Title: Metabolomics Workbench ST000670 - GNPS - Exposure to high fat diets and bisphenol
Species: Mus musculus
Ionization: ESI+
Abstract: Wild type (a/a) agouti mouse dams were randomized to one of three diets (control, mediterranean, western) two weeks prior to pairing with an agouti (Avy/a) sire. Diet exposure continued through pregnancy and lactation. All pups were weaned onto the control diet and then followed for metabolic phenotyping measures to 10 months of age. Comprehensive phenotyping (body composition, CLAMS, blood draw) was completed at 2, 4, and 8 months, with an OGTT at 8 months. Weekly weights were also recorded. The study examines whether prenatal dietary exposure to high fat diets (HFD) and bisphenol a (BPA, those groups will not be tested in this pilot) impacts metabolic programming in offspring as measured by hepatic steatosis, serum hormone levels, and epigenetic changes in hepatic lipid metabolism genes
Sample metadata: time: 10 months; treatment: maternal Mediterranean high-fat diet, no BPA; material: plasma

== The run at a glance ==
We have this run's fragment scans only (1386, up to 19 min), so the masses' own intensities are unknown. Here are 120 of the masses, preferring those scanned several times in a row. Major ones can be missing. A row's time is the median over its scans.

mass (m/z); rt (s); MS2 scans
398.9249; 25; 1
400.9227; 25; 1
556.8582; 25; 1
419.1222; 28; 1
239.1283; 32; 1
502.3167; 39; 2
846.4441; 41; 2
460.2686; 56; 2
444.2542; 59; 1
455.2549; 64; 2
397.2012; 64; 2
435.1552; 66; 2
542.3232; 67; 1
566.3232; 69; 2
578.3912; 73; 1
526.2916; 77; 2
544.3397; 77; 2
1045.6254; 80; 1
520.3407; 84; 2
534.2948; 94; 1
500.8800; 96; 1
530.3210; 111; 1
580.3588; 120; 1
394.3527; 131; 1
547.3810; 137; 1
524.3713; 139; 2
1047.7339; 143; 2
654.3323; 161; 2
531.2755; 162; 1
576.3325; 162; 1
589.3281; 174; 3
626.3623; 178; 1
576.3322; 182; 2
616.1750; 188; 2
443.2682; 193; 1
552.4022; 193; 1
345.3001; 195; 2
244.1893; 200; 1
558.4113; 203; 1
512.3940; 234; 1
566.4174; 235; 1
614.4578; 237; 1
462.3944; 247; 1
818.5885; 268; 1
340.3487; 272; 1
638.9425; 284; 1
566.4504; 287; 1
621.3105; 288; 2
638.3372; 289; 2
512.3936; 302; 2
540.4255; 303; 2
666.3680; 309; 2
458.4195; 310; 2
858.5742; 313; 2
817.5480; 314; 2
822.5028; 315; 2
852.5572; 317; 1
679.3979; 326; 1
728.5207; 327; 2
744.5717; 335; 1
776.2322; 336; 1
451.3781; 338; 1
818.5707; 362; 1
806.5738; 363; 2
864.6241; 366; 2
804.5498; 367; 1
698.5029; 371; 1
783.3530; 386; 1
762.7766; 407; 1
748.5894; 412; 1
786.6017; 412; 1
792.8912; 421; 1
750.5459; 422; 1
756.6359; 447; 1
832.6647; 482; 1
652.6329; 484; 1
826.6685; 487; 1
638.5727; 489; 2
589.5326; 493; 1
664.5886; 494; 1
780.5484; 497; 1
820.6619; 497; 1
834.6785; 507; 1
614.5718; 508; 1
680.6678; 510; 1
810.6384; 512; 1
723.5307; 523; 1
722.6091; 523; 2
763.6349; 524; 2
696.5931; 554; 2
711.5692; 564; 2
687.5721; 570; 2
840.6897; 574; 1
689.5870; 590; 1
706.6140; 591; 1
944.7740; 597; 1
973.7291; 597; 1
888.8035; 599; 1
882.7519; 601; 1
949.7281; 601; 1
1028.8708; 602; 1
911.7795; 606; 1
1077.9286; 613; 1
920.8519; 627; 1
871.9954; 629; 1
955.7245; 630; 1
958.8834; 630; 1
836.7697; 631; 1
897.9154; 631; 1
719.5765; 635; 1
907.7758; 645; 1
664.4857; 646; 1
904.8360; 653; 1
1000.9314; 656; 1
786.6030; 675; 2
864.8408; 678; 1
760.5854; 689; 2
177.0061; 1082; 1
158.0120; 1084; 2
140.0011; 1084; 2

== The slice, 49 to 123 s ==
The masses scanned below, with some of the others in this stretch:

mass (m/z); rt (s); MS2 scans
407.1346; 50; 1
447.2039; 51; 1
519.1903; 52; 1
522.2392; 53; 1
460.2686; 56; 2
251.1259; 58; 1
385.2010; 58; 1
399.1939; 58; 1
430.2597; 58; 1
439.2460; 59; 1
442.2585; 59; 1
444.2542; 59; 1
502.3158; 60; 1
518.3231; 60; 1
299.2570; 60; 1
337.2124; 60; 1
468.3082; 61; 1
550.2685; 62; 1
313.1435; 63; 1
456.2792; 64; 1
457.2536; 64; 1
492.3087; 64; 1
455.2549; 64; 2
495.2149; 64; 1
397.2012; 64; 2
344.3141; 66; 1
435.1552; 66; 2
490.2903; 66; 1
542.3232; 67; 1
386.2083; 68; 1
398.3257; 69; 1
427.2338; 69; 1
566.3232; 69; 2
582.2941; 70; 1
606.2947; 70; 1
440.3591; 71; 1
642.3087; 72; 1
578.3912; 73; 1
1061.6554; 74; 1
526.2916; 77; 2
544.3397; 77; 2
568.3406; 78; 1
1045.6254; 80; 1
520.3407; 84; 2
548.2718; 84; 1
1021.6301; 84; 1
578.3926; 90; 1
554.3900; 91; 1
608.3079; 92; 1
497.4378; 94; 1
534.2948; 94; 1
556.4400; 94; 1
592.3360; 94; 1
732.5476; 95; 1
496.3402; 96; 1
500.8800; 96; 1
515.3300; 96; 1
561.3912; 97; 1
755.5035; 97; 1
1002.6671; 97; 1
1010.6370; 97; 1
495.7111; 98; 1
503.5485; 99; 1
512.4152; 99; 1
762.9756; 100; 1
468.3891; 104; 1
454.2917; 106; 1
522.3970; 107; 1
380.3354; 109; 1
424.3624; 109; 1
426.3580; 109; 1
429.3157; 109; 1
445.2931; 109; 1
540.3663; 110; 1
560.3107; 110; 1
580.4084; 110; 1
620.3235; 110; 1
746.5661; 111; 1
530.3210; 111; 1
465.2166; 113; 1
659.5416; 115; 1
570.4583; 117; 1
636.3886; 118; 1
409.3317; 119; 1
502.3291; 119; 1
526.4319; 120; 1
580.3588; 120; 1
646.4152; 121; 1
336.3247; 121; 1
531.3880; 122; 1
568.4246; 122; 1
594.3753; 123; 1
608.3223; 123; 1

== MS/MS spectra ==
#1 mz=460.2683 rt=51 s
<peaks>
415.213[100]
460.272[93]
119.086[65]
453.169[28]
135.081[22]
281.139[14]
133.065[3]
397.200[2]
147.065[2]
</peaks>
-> Tentative composition C26H38NO6+. (p = 0.59).
Peak formulas, by exact mass: 460.272 C26H38NO6+ precursor | 415.213 C24H31O6+ (C2H7N lost) | 281.139 C15H21O5+ (C11H17NO lost) | 135.081 C9H11O+ | 119.086 C9H11+

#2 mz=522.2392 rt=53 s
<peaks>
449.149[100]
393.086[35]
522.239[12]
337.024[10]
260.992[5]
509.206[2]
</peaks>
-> Tentative formulas, best first: C23H40NO10S+ 0.15.

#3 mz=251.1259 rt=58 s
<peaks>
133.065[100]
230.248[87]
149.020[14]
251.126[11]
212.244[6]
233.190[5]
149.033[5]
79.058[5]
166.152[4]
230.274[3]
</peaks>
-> Tentative composition C14H19O4+. This scan alone may not settle the call.

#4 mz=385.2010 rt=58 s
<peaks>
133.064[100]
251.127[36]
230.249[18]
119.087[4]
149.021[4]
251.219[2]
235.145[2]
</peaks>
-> Ion C23H29O5+, likely [M+H]+ of C23H28O5; structure open. (p = 0.84).
Peak formulas, by exact mass: 251.127 C14H19O4+ (C9H10O lost) | 133.064 C9H9O+

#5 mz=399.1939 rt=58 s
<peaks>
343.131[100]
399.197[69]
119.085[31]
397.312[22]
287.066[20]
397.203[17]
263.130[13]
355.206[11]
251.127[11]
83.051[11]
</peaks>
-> Tentative formulas, best first: C20H32O6P+ 0.24. Losses from the precursor: C4H8 to 343.131.

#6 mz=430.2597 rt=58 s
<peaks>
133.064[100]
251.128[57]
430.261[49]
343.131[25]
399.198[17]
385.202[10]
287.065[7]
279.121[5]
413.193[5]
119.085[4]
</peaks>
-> Tentative formulas, best first: C25H36NO5+ 0.40. Losses from the precursor: C2H7N to 385.202.

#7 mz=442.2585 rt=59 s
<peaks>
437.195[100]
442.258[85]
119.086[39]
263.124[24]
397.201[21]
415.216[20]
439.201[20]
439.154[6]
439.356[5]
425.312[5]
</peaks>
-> Losses from the precursor: C2H7N to 397.201. Fragments with one fitting formula: 119.086 C9H11+.

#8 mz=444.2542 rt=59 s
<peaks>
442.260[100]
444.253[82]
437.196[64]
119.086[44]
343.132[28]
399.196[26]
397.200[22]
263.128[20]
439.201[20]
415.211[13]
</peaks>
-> Losses from the precursor: C2H7N to 399.196. Fragments with one fitting formula: 119.086 C9H11+.

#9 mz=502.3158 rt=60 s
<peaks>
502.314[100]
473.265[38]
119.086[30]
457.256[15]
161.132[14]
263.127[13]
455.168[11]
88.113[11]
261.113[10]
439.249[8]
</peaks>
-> Losses from the precursor: C2H7N to 457.256. Fragments with one fitting formula: 119.086 C9H11+, 88.113 C5H14N+.

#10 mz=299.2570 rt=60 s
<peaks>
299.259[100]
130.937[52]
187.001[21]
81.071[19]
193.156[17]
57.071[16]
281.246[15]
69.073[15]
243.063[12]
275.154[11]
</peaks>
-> Ion formula C18H35O3+; adduct and structure open. This scan alone may not settle the call.

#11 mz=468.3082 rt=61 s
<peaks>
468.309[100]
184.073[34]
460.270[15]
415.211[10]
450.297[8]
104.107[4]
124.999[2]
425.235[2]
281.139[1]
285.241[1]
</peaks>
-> Level 3: LPC 14:0 | C22H46NO7P | [M+H]+. The spectrum gives chain length, not branching or attachment site.
Peak formulas, by exact mass: 468.309 C22H47NO7P+ precursor | 450.297 C22H45NO6P+ (H2O lost) | 184.073 C5H15NO4P+ | 124.999 C2H6O4P+ | 104.107 C5H14NO+

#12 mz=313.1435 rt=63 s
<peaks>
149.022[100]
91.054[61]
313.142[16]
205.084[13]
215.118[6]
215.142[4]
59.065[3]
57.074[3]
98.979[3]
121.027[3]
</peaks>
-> Ion formula C19H21O4+; adduct and structure open. This scan alone may not settle the call.

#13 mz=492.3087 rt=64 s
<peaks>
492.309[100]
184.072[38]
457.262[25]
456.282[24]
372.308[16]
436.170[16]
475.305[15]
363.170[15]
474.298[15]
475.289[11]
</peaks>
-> Level 3: LPC 16:2 | C24H46NO7P | [M+H]+.
Peak formulas, by exact mass: 492.309 C24H47NO7P+ precursor | 474.298 C24H45NO6P+ (H2O lost) | 184.072 C5H15NO4P+

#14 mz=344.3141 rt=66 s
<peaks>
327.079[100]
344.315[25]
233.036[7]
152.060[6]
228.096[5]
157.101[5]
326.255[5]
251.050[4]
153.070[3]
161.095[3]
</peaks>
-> Tentative composition C20H42NO3+. This scan alone may not settle the call. Some main peaks are unassigned, so the spectrum may be mixed.

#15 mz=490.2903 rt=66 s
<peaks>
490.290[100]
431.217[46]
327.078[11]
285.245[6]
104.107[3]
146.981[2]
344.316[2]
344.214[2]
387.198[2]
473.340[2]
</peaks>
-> Appears at about the same time as scan 11, and the two masses fit one molecule, C22H46NO7P, as [M+H]+ there and [M+Na]+ here. Probably LPC 14:0, C22H46NO7P, as [M+Na]+. (p = 0.90).
Peak formulas, by exact mass: 490.290 C22H46NNaO7P+ precursor | 431.217 C19H37NaO7P+ (C3H9N lost) | 344.316 C20H42NO3+ (C2H4NaO4P lost) | 146.981 C2H5NaO4P+ | 104.107 C5H14NO+

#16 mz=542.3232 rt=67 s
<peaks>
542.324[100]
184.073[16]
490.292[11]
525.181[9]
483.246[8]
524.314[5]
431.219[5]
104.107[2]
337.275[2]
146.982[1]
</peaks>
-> Tentative composition C28H49NO7P+. (p = 0.57). Class: Glycerophospholipids.
Peak formulas, by exact mass: 542.324 C28H49NO7P+ precursor | 524.314 C28H47NO6P+ (H2O lost) | 490.292 C24H45NO7P+ (C4H4 lost) | 431.219 C21H36O7P+ (C7H13N lost) | 337.275 C21H37O3+ | 184.073 C5H15NO4P+ | 104.107 C5H14NO+

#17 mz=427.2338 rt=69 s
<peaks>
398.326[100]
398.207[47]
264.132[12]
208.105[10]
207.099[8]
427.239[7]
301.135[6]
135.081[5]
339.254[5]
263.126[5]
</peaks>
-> Tentative composition C23H31N4O4+. This ion alone may not settle the call. Some main peaks are unassigned, so the spectrum may be mixed.

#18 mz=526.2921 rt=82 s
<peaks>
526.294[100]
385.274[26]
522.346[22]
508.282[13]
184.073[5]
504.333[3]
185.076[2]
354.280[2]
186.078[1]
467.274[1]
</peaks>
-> Ion formula C27H45NO7P+; adduct and structure open. (p = 1.00).
Peak formulas, by exact mass: 526.294 C27H45NO7P+ precursor | 508.282 C27H43NO6P+ (H2O lost) | 385.274 C25H37O3+ (C2H8NO4P lost) | 184.073 C5H15NO4P+

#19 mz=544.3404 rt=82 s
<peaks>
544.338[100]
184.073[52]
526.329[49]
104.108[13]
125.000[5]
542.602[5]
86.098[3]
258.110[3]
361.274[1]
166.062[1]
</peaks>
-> Lipid: LPC 20:4 (C28H50NO7P, [M+H]+). Double-bond position and branching are not determined.
Peak formulas, by exact mass: 544.338 C28H51NO7P+ precursor | 526.329 C28H49NO6P+ (H2O lost) | 258.110 C8H21NO6P+ | 184.073 C5H15NO4P+ | 125.000 C2H6O4P+ | 104.108 C5H14NO+ | 86.098 C5H12N+

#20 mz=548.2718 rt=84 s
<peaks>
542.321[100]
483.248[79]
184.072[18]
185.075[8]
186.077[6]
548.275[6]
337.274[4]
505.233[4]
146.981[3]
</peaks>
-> Tentative composition C27H44NNaO7P+. This ion alone may not settle the call.

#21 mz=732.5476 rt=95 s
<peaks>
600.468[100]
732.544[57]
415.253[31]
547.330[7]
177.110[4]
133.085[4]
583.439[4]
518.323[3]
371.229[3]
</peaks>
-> Tentative composition C36H78NO13+. This scan alone may not settle the call.

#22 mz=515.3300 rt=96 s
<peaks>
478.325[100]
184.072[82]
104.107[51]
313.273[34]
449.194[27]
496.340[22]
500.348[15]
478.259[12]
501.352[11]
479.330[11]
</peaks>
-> Fragments with one fitting formula: 104.107 C5H14NO+. Possible markers: 104.107 (choline).

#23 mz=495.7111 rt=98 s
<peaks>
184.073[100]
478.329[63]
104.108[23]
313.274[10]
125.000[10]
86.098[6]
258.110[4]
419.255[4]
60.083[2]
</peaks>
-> Fragments with one fitting formula: 104.108 C5H14NO+, 86.098 C5H12N+. Possible markers: 104.108 (choline).

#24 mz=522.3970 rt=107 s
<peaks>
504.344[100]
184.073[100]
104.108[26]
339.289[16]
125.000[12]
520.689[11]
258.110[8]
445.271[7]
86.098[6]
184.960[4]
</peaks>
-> Fragments with one fitting formula: 104.108 C5H14NO+, 86.098 C5H12N+. Possible markers: 104.108 (choline).

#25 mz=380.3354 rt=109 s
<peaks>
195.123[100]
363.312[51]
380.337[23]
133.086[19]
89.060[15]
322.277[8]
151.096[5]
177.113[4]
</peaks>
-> [M+NH4]+ of C20H42O5; probably 3,6,9,12-Tetraoxatetracosan-1-ol, CCCCCCCCCCCCOCCOCCOCCOCCO or a near isomer. (p = 0.79).
Peak formulas, by exact mass: 380.337 C20H46NO5+ precursor | 363.312 C20H43O5+ (NH3 lost) | 195.123 C8H19O5+ (C12H27N lost) | 151.096 C6H15O4+

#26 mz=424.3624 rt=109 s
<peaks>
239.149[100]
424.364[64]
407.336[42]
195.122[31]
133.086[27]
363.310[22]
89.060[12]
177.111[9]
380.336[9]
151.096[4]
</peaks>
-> [M+NH4]+ of C22H46O6; probably Laureth-5, CCCCCCCCCCCCOCCOCCOCCOCCOCCO or a near isomer. (p = 0.77).
Peak formulas, by exact mass: 424.364 C22H50NO6+ precursor | 407.336 C22H47O6+ (NH3 lost) | 363.310 C20H43O5+ (C2H7NO lost) | 239.149 C10H23O6+ (C12H27N lost) | 195.122 C8H19O5+

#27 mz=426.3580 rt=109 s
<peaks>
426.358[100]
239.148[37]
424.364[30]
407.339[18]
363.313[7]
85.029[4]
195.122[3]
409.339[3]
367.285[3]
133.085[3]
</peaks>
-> Tentative composition C25H48NO4+.

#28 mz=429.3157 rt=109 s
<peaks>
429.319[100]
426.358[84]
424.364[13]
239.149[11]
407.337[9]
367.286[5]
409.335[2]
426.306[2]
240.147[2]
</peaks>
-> Appears at about the same time as scan 26, and together they fit one molecule, C22H46O6, as [M+NH4]+ there and [M+Na]+ here. So this ion is probably C22H46NaO6+.

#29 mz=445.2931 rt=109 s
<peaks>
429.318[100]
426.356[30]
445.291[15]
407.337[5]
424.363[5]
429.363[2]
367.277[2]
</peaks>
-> Elutes with scan 26, and the two masses fit one molecule, C22H46O6, as [M+NH4]+ there and [M+K]+ here. So this ion is probably C22H46KO6+.

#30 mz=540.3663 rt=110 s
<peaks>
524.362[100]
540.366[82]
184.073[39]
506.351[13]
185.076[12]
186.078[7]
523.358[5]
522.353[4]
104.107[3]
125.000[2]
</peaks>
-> Ion C26H55NO8P+, likely [M+H]+ of C26H54NO8P; structure open. Some main peaks are unassigned, so the spectrum may be mixed.

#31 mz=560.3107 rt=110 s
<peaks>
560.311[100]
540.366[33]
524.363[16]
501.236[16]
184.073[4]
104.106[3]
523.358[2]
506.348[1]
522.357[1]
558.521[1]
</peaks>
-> Ion formula C26H52KNO7P+; adduct and structure open. This scan alone may not settle the call.

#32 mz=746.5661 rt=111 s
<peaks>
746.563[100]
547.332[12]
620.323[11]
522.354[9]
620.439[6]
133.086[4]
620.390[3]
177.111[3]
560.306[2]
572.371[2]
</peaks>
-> Tentative composition C37H80NO13+. This spectrum alone may not be enough to confirm it.

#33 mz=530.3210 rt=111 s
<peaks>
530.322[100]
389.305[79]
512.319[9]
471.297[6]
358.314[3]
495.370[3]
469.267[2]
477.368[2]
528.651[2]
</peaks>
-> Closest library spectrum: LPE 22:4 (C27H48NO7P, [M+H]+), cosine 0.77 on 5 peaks; too weak to name it. Losses from the precursor: C2H8NO4P to 389.305.

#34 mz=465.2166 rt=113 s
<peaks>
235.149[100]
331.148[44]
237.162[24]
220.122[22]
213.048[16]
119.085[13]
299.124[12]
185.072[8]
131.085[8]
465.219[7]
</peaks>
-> Tentative formulas, best first: C21H39O7P2+ 0.13.

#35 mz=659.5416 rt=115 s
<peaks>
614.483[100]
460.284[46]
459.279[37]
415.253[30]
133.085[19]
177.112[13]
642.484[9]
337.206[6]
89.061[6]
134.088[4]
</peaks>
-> Tentative composition C36H76NaO8+. This ion alone may not settle the call.

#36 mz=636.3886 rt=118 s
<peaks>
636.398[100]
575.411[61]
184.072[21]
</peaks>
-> Tentative formulas, best first: C31H59NO10P+ 0.11.

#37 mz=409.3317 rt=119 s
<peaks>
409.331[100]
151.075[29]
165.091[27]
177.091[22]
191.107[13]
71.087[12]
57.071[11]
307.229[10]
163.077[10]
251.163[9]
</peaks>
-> Tentative formulas, best first: C25H45O4+ 0.80. If right, neutral C25H44O4, [M+H]+. If C25H45O4+: peaks explained: 307.229 C19H31O3+, 251.163 C15H23O3+, 191.107 C12H15O2+, 177.091 C11H13O2+, 165.091 C10H13O2+, 163.077 C10H11O2+, 151.075 C9H11O2+, 71.087 C5H11+.

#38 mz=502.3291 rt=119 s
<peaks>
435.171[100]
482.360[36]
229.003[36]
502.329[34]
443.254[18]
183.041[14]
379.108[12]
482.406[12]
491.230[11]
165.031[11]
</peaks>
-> Ion formula C24H50NNaO6P+; adduct and structure open. This scan alone may not settle the call. Some main peaks are unassigned, so the spectrum may be mixed.

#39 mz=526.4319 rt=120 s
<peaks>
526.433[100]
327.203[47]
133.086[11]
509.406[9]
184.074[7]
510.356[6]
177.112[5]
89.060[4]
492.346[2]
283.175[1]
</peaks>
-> Ion C27H60NO8+, likely [M+NH4]+ of C27H56O8; structure open. (p = 0.90).
Peak formulas, by exact mass: 526.433 C27H60NO8+ precursor | 509.406 C27H57O8+ (NH3 lost) | 327.203 C14H31O8+ (C13H29N lost)

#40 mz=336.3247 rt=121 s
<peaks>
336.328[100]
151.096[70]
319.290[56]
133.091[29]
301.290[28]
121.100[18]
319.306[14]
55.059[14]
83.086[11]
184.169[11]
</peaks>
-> Tentative composition C22H42NO+. Some main peaks are unassigned, so the spectrum may be mixed.

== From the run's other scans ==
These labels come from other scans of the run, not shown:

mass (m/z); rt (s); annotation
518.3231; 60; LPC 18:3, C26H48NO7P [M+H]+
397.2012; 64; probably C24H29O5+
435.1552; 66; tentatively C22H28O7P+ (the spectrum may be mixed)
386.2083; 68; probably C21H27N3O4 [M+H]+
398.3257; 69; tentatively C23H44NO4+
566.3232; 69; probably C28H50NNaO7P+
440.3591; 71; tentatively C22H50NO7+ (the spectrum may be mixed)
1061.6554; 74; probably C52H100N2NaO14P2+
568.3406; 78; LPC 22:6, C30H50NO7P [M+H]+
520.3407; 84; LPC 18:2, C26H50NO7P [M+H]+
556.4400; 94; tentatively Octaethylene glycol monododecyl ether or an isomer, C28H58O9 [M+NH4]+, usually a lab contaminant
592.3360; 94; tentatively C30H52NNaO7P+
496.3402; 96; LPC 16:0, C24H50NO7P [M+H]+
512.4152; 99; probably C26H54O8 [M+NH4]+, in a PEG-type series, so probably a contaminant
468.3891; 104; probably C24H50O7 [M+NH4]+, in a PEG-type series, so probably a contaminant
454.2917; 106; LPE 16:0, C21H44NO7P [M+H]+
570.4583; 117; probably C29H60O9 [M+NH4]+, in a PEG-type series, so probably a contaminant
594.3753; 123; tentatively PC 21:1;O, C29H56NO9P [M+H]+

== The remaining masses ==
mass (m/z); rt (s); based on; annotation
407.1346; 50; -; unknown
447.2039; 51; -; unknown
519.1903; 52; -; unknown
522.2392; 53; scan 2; unknown
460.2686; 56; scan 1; tentatively C26H38NO6+
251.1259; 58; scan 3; tentatively C14H19O4+
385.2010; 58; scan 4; probably C23H28O5 [M+H]+
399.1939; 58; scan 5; unknown
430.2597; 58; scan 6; unknown
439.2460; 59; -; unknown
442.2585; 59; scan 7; unknown
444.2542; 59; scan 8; unknown
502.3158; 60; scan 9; unknown
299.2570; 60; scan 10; probably C18H35O3+
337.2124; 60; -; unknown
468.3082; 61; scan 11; LPC 14:0, C22H46NO7P [M+H]+
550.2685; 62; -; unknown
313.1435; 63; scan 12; probably C19H21O4+
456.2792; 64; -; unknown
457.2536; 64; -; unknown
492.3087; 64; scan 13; LPC 16:2, C24H46NO7P [M+H]+
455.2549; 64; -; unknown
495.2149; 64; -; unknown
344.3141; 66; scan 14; tentatively C20H42NO3+ (the spectrum may be mixed)
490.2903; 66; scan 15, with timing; probably [M+Na]+ of the molecule that gives 468.3082 (LPC 14:0)
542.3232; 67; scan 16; tentatively C28H49NO7P+
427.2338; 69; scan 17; tentatively C23H31N4O4+ (the spectrum may be mixed)
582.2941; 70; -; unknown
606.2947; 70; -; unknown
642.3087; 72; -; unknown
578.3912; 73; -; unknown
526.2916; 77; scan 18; C27H45NO7P+
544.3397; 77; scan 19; LPC 20:4, C28H50NO7P [M+H]+
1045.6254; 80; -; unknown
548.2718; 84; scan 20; tentatively C27H44NNaO7P+
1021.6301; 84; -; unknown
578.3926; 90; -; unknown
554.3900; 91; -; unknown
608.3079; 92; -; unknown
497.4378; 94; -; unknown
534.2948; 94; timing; probably [M+K]+ of the molecule that gives 496.3402 (LPC 16:0)
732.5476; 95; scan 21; tentatively C36H78NO13+
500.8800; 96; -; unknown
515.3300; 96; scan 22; unknown
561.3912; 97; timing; probably [M+Na]+ of the molecule that gives 556.4400 (tentatively Octaethylene glycol monododecyl ether or an isomer), usually a lab contaminant
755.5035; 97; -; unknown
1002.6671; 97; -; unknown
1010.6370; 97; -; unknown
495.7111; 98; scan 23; unknown
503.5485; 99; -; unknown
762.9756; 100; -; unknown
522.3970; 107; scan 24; unknown
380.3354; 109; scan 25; likely 3,6,9,12-Tetraoxatetracosan-1-ol or an isomer, C20H42O5 [M+NH4]+, usually a lab contaminant
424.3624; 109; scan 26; likely Laureth-5 or an isomer, C22H46O6 [M+NH4]+, usually a lab contaminant
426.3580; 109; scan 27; tentatively C25H48NO4+
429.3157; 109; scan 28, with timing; probably [M+Na]+ of the molecule that gives 424.3624 (likely Laureth-5 or an isomer), usually a lab contaminant
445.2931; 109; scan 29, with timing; probably [M+K]+ of the molecule that gives 424.3624 (likely Laureth-5 or an isomer), usually a lab contaminant
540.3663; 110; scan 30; probably C26H54NO8P [M+H]+ (the spectrum may be mixed)
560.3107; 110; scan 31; probably C26H52KNO7P+
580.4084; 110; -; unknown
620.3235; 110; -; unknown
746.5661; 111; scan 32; tentatively C37H80NO13+
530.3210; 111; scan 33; unknown
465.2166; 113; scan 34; unknown
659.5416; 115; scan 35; tentatively C36H76NaO8+
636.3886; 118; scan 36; unknown
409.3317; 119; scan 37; unknown
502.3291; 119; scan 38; probably C24H50NNaO6P+ (the spectrum may be mixed)
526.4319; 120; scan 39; probably C27H56O8 [M+NH4]+, in a PEG-type series, so probably a contaminant
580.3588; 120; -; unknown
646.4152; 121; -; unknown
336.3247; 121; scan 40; tentatively C22H42NO+ (the spectrum may be mixed)
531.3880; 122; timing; probably [M+Na]+ of the molecule that gives 526.4319 (C27H56O8), in a PEG-type series, so probably a contaminant
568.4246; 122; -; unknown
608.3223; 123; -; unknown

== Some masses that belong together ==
- At 61 s, 2 masses probably come from one molecule, LPC 14:0 (C22H46NO7P): 468.3082 [M+H]+ and 490.2903 [M+Na]+.
- At 94 s, 2 masses probably come from one molecule, tentatively Octaethylene glycol monododecyl ether or an isomer (C28H58O9), usually a lab contaminant: 556.4400 [M+NH4]+ and 561.3912 [M+Na]+.
- At 96 s, 2 masses probably come from one molecule, LPC 16:0 (C24H50NO7P): 496.3402 [M+H]+ and 534.2948 [M+K]+.
- At 109 s, 3 masses probably come from one molecule, likely Laureth-5 or an isomer (C22H46O6), usually a lab contaminant: 424.3624 [M+NH4]+, 429.3157 [M+Na]+ and 445.2931 [M+K]+.
- At 120 s, 2 masses probably come from one molecule, C27H56O8, in a PEG-type series, so probably a contaminant: 526.4319 [M+NH4]+ and 531.3880 [M+Na]+.